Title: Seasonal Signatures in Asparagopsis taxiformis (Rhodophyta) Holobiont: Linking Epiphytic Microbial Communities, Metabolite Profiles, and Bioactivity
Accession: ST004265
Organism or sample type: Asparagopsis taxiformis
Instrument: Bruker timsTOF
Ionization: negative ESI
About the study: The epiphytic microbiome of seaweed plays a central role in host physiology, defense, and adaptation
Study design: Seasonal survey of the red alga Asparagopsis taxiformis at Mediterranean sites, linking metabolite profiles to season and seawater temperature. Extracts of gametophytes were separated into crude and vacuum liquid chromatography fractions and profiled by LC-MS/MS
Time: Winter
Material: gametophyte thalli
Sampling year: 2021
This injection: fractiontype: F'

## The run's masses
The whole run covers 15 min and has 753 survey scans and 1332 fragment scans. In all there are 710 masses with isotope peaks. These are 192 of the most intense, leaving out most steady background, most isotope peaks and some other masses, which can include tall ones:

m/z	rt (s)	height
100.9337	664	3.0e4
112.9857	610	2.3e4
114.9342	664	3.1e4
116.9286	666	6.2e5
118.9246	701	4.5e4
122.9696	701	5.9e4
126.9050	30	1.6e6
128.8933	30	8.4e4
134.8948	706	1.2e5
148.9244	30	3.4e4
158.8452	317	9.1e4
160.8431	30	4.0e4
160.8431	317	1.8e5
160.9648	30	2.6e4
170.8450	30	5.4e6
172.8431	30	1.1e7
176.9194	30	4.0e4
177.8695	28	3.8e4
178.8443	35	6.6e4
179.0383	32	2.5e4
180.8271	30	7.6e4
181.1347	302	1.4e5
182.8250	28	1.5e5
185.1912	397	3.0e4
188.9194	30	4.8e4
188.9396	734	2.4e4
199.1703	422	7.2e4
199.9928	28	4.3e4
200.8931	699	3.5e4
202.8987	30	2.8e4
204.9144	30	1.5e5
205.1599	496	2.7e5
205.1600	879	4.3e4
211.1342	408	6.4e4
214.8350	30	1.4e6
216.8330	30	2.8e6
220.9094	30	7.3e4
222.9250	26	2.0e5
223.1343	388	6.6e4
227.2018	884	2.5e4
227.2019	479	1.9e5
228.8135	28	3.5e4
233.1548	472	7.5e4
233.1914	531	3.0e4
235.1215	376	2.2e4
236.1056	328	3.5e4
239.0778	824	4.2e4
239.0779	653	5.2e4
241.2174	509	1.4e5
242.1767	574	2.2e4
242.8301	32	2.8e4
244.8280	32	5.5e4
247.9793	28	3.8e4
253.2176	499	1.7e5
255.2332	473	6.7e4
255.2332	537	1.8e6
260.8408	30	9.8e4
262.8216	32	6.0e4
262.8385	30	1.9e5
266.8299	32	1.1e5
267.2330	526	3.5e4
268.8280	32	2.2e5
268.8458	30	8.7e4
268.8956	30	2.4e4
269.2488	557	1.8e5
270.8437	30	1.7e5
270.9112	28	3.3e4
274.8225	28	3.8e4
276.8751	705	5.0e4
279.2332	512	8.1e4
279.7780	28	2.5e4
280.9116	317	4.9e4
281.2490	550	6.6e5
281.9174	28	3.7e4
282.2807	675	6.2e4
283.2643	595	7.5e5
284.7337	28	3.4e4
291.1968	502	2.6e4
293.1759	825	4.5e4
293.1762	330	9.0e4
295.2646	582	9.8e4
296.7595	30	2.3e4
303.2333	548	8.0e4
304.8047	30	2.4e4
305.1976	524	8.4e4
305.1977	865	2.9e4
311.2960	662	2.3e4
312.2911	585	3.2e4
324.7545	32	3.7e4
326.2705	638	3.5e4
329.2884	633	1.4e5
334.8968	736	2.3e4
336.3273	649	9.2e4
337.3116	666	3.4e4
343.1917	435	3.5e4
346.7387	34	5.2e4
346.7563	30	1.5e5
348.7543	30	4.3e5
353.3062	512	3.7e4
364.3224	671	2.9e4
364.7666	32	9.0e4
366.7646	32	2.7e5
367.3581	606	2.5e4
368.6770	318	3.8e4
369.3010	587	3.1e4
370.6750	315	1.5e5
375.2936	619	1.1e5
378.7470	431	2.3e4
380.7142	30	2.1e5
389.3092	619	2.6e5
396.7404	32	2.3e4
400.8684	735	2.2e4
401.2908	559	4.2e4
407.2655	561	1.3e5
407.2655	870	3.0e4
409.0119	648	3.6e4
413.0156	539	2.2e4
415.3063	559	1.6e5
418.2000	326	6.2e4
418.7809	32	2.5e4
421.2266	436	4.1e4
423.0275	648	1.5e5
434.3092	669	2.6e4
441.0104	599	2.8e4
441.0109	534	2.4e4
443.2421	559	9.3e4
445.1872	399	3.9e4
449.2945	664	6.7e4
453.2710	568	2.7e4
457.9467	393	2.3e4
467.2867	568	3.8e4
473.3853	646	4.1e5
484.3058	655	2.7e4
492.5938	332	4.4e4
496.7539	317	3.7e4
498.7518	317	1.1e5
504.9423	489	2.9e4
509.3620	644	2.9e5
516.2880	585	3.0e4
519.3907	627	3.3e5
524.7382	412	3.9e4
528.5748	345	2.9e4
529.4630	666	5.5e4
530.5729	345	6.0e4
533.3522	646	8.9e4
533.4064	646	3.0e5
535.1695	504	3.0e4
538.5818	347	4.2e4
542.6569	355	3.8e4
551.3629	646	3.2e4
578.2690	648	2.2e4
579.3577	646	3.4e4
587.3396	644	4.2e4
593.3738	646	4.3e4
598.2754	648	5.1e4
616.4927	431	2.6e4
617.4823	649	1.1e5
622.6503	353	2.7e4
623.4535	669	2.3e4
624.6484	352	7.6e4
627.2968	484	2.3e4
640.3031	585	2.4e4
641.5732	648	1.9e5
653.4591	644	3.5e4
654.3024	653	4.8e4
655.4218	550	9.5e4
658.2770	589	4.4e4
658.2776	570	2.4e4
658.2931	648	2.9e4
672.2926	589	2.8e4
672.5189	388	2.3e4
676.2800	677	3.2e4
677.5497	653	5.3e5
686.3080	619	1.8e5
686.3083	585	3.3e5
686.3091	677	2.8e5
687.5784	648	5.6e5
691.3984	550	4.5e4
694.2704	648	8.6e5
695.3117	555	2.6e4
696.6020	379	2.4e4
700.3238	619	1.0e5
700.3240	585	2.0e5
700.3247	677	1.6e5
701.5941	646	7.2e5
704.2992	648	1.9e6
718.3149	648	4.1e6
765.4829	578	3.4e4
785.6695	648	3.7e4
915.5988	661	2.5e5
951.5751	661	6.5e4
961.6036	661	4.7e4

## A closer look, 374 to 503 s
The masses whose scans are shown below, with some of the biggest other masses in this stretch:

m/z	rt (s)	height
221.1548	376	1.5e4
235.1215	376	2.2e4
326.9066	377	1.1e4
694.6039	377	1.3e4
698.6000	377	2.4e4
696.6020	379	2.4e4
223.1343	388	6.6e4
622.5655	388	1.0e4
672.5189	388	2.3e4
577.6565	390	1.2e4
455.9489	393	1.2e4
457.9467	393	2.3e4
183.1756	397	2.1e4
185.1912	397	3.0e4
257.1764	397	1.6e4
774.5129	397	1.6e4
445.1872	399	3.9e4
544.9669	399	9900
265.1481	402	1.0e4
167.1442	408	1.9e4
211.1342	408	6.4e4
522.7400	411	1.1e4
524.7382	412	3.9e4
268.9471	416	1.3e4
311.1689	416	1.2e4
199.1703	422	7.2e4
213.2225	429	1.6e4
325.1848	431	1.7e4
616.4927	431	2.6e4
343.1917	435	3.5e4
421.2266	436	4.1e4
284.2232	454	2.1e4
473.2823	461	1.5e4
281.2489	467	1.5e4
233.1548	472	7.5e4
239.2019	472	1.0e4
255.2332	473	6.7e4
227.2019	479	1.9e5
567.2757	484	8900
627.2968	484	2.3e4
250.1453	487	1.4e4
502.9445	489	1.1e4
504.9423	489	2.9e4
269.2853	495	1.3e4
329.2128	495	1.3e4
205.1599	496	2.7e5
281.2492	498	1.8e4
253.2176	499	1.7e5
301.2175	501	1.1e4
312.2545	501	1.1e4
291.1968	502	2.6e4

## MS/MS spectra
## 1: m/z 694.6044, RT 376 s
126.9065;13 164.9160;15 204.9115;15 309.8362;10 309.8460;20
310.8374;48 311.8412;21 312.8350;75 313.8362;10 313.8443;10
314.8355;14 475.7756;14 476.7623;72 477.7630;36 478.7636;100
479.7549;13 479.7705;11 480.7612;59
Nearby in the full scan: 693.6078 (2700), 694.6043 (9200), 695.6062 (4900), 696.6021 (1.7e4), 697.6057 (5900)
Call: Reads as inorganic or metal-containing ion.

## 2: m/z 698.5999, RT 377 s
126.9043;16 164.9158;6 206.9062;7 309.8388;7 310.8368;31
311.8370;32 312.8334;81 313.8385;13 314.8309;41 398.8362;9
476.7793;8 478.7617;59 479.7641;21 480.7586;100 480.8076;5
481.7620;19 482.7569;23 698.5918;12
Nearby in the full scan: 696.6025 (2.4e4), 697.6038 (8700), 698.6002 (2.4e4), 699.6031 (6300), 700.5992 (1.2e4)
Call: Reads as inorganic or metal-containing ion.

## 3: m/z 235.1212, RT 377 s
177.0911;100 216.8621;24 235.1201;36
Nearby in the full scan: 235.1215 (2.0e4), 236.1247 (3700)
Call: Best ion formula, uncertain: C11H15N4O2-. A better scan would help confirm this.
Peaks: 235.1201: C11H15N4O2- precursor | 177.0911: C9H11N3O-•

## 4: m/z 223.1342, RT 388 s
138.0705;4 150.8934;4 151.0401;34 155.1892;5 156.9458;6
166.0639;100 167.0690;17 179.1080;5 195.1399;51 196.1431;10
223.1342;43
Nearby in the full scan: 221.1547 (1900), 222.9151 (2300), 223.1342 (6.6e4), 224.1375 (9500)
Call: C13H19O3-; most likely C13H20O3 as [M-H]-. No structure assigned.
Peaks: 223.1342: C13H19O3- precursor | 195.1399: C12H19O2- (CO lost) | 179.1080: C11H15O2- (C2H4O lost) | 166.0639: C9H10O3-• | 151.0401: C8H7O3- (C5H12 lost)

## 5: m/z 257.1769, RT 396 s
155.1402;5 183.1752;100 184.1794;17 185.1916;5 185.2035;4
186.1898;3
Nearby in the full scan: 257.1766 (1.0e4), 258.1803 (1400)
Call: Composition C14H25O4-; not identified further.
Peaks: 185.1916: C12H25O- (C2O3 lost) | 183.1752: C12H23O- (C2H2O3 lost)

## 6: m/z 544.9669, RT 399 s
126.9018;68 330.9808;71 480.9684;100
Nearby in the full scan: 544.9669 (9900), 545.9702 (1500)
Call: Reads as inorganic or metal-containing ion.

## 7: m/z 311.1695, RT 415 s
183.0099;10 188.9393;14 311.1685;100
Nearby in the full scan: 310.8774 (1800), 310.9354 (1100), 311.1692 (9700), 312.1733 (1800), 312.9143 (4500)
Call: Composition C17H27O3S-; not identified further. A better scan would help confirm this.

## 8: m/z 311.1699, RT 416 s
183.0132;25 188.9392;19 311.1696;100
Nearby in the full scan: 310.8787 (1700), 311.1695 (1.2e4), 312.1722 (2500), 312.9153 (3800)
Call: C17H27O3S-; most likely C17H28O3S as [M-H]-. No structure assigned. Likely class: Benzene and substituted derivatives. A better scan would help confirm this.
Chance of each structure for C17H28O3S [M-H]-: 0.10 4-undecan-3-ylbenzenesulfonic acid, CCCCCCCCC(CC)c1ccc(S(=O)(=O)O)cc1 | 0.05 4-undecylbenzenesulfonic acid, CCCCCCCCCCCc1ccc(S(=O)(=O)O)cc1 | 0.04 C11-LAS, CCCCCCC(CCCC)c1ccc(S(=O)(=O)O)cc1 | 0.03 4-undecan-6-ylbenzenesulfonic acid, CCCCCC(CCCCC)c1ccc(S(=O)(=O)O)cc1 | 0.78 none of these
Peaks: 311.1696: C17H27O3S- precursor | 183.0132: C8H7O3S-

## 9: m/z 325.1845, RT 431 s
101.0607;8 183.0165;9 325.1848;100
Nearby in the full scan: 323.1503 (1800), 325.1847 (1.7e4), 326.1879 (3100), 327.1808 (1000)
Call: Composition C18H29O3S-; not identified further. A better scan would help confirm this.

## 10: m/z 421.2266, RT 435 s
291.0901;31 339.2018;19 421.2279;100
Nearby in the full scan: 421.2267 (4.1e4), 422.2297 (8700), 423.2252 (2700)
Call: C20H37O7S-; most likely C20H38O7S as [M-H]-. No structure assigned. A better scan would help confirm this.
Chance of each structure for C20H38O7S [M-H]-: 0.27 Docusate, CCCCC(CC)COC(=O)CC(C(=O)OCC(CC)CCCC)S(=O)(=O)O | 0.05 dioctyl 2-(trioxidanylsulfanyl)butanedioate, CCCCCCCCOC(=O)CC(SOOO)C(=O)OCCCCCCCC | 0.04 bis(2-ethylhexyl) 2-(trioxidanylsulfanyl)butanedioate, CCCCC(CC)COC(=O)CC(SOOO)C(=O)OCC(CC)CCCC | 0.03 1,4-dioxo-1,4-bis(2-propylpentoxy)butane-2-sulfonic acid, CCCC(CCC)COC(=O)CC(C(=O)OCC(CCC)CCC)S(=O)(=O)O | 0.61 none of these
Peaks: 421.2279: C20H37O7S- precursor | 291.0901: C12H19O6S-

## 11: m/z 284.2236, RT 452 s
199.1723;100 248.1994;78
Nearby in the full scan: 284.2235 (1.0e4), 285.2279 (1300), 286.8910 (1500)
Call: Composition C16H30NO3-; not identified further. A better scan would help confirm this.

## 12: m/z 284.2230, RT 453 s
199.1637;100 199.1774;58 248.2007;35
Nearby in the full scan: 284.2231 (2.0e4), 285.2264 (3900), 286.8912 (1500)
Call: Composition C16H30NO3-; not identified further. A better scan would help confirm this. Some main peaks are unassigned, so the spectrum may be mixed.

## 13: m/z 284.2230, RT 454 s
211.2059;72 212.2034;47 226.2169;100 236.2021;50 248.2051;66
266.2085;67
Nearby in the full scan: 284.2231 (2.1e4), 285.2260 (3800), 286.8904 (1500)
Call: Composition C16H30NO3-; not identified further.
Chance of each structure for C16H31NO3 [M-H]-: 0.13 3-(2-oxotridecylamino)propanoic acid, CCCCCCCCCCCC(=O)CNCCC(=O)O | 0.08 Cer d14:1/2:0, CCCCCCCCCC=CC(O)C(CO)N=C(C)O | 0.06 4-(dodecylamino)-4-oxobutanoic acid, CCCCCCCCCCCCNC(=O)CCC(=O)O | 0.05 6-decanamidohexanoic acid, CCCCCCCCCC(=O)NCCCCCC(=O)O | 0.68 none of these
Peaks: 236.2021: C15H26NO- (CH4O2 lost) | 226.2169: C14H28NO- (C2H2O2 lost) | 211.2059: C14H27O- (C2H3NO2 lost)

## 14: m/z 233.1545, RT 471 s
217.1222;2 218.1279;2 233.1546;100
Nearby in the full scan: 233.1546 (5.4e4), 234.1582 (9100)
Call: Composition C15H21O2-; not identified further. A better scan would help confirm this.

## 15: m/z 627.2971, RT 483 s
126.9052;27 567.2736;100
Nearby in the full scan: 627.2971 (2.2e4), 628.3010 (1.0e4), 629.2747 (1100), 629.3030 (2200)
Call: Best ion formula, uncertain: C38H43O8-.
Peaks: 567.2736: C36H39O6- (C2H4O2 lost)

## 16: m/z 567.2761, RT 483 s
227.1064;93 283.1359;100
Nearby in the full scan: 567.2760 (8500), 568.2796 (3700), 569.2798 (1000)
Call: Appears at about the same time as scan 15, whose fragments include this mass, so it may be a piece formed before the scan. Without that clue: Best ion formula, uncertain: C36H39O6-. Another ion of the same compound would help confirm this.

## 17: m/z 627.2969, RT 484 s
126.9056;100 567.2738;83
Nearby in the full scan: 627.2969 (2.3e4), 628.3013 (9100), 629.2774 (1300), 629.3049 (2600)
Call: Best ion formula, uncertain: C38H43O8-. Some main peaks are unassigned, so the spectrum may be mixed.

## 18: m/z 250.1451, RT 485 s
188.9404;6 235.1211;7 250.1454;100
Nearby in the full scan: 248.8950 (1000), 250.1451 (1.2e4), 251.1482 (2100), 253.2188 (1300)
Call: Best ion formula, uncertain: C14H20NO3-.
Peaks: 250.1454: C14H20NO3- precursor | 235.1211: C13H17NO3-•

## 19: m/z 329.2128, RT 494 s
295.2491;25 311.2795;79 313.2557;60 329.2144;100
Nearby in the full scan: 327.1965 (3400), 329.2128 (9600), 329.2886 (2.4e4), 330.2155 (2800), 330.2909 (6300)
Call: Best ion formula, uncertain: C21H29O3-. The spectrum may be mixed.

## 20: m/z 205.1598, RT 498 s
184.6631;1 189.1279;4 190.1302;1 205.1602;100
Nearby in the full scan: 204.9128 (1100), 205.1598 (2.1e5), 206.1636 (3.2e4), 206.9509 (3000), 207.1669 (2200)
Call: Tentatively 2,4-di-tert-Butylphenol, CC(C)(C)c1ccc(O)c(C(C)(C)C)c1 (C14H22O, [M-H]-). Likely class: Benzene and substituted derivatives.
Chance of each structure for C14H22O [M-H]-: 0.54 2,4-di-tert-Butylphenol, CC(C)(C)c1ccc(O)c(C(C)(C)C)c1 | 0.09 2,6-Di-tert-butylphenol, CC(C)(C)c1cccc(C(C)(C)C)c1O | 0.06 2,5-Di-tert-butylphenol, CC(C)(C)c1ccc(C(C)(C)C)c(O)c1 | 0.31 none of these
Peaks: 205.1602: C14H21O- precursor | 189.1279: C13H17O- (CH4 lost)

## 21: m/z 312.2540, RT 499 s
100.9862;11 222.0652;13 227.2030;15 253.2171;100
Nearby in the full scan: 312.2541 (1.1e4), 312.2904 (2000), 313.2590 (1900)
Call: Composition C18H34NO3-; not identified further.
Chance of each structure for C18H35NO3 [M-H]-: 0.34 N-palmitoylglycine, CCCCCCCCCCCCCCCC(=O)NCC(=O)O | 0.66 none of these
Peaks: 253.2171: C16H29O2- (C2H5NO lost)

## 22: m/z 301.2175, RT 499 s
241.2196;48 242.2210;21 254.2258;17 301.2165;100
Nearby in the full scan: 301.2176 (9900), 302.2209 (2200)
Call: Best ion formula, uncertain: C20H29O2-. A better scan would help confirm this.

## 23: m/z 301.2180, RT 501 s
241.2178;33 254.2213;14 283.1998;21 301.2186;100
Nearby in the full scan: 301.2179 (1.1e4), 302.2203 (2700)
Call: Best ion formula, uncertain: C20H29O2-.

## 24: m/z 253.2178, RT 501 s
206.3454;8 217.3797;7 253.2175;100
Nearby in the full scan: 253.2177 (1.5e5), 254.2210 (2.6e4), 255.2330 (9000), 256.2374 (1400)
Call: Composition C16H29O2-; not identified further. Possibly formed in the source.

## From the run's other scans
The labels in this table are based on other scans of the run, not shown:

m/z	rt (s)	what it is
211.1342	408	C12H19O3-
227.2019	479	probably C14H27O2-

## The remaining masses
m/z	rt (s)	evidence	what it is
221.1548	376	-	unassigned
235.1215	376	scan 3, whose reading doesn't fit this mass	unassigned
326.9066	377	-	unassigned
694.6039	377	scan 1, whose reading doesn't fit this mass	unassigned
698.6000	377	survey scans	probably an isotope peak of 696.6020
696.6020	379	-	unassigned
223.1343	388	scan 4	probably C13H20O3 [M-H]-
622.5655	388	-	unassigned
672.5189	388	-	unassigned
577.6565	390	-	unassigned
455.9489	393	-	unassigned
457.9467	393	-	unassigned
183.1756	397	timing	probably an in-source fragment of the molecule that gives 257.1764 (C14H25O4-)
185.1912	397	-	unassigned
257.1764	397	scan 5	C14H25O4-
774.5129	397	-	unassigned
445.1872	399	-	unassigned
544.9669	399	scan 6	probably an inorganic or metal-containing ion
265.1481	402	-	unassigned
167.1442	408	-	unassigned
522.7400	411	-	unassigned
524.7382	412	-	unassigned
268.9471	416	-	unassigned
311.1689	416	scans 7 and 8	probably C17H28O3S [M-H]-
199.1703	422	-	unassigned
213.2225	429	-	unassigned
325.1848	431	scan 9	probably C18H29O3S-
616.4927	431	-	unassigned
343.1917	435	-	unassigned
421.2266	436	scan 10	probably C20H38O7S [M-H]-
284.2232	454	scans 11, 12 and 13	probably C16H30NO3-
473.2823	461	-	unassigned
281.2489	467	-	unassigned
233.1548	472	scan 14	probably C15H21O2-
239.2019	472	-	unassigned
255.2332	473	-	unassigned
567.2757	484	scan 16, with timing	C36H39O6-, probably an in-source fragment of the molecule that gives 627.2968 (tentatively C38H43O8-)
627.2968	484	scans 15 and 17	tentatively C38H43O8-
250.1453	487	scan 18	tentatively C14H20NO3-
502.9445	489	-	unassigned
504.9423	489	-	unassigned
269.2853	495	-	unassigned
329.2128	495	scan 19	tentatively C21H29O3- (the spectrum may be mixed)
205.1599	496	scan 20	tentatively 2,4-di-tert-Butylphenol, C14H22O [M-H]-, usually a lab contaminant
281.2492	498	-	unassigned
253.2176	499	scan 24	probably C16H29O2-
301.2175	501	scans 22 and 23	tentatively C20H29O2-
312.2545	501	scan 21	C18H34NO3-
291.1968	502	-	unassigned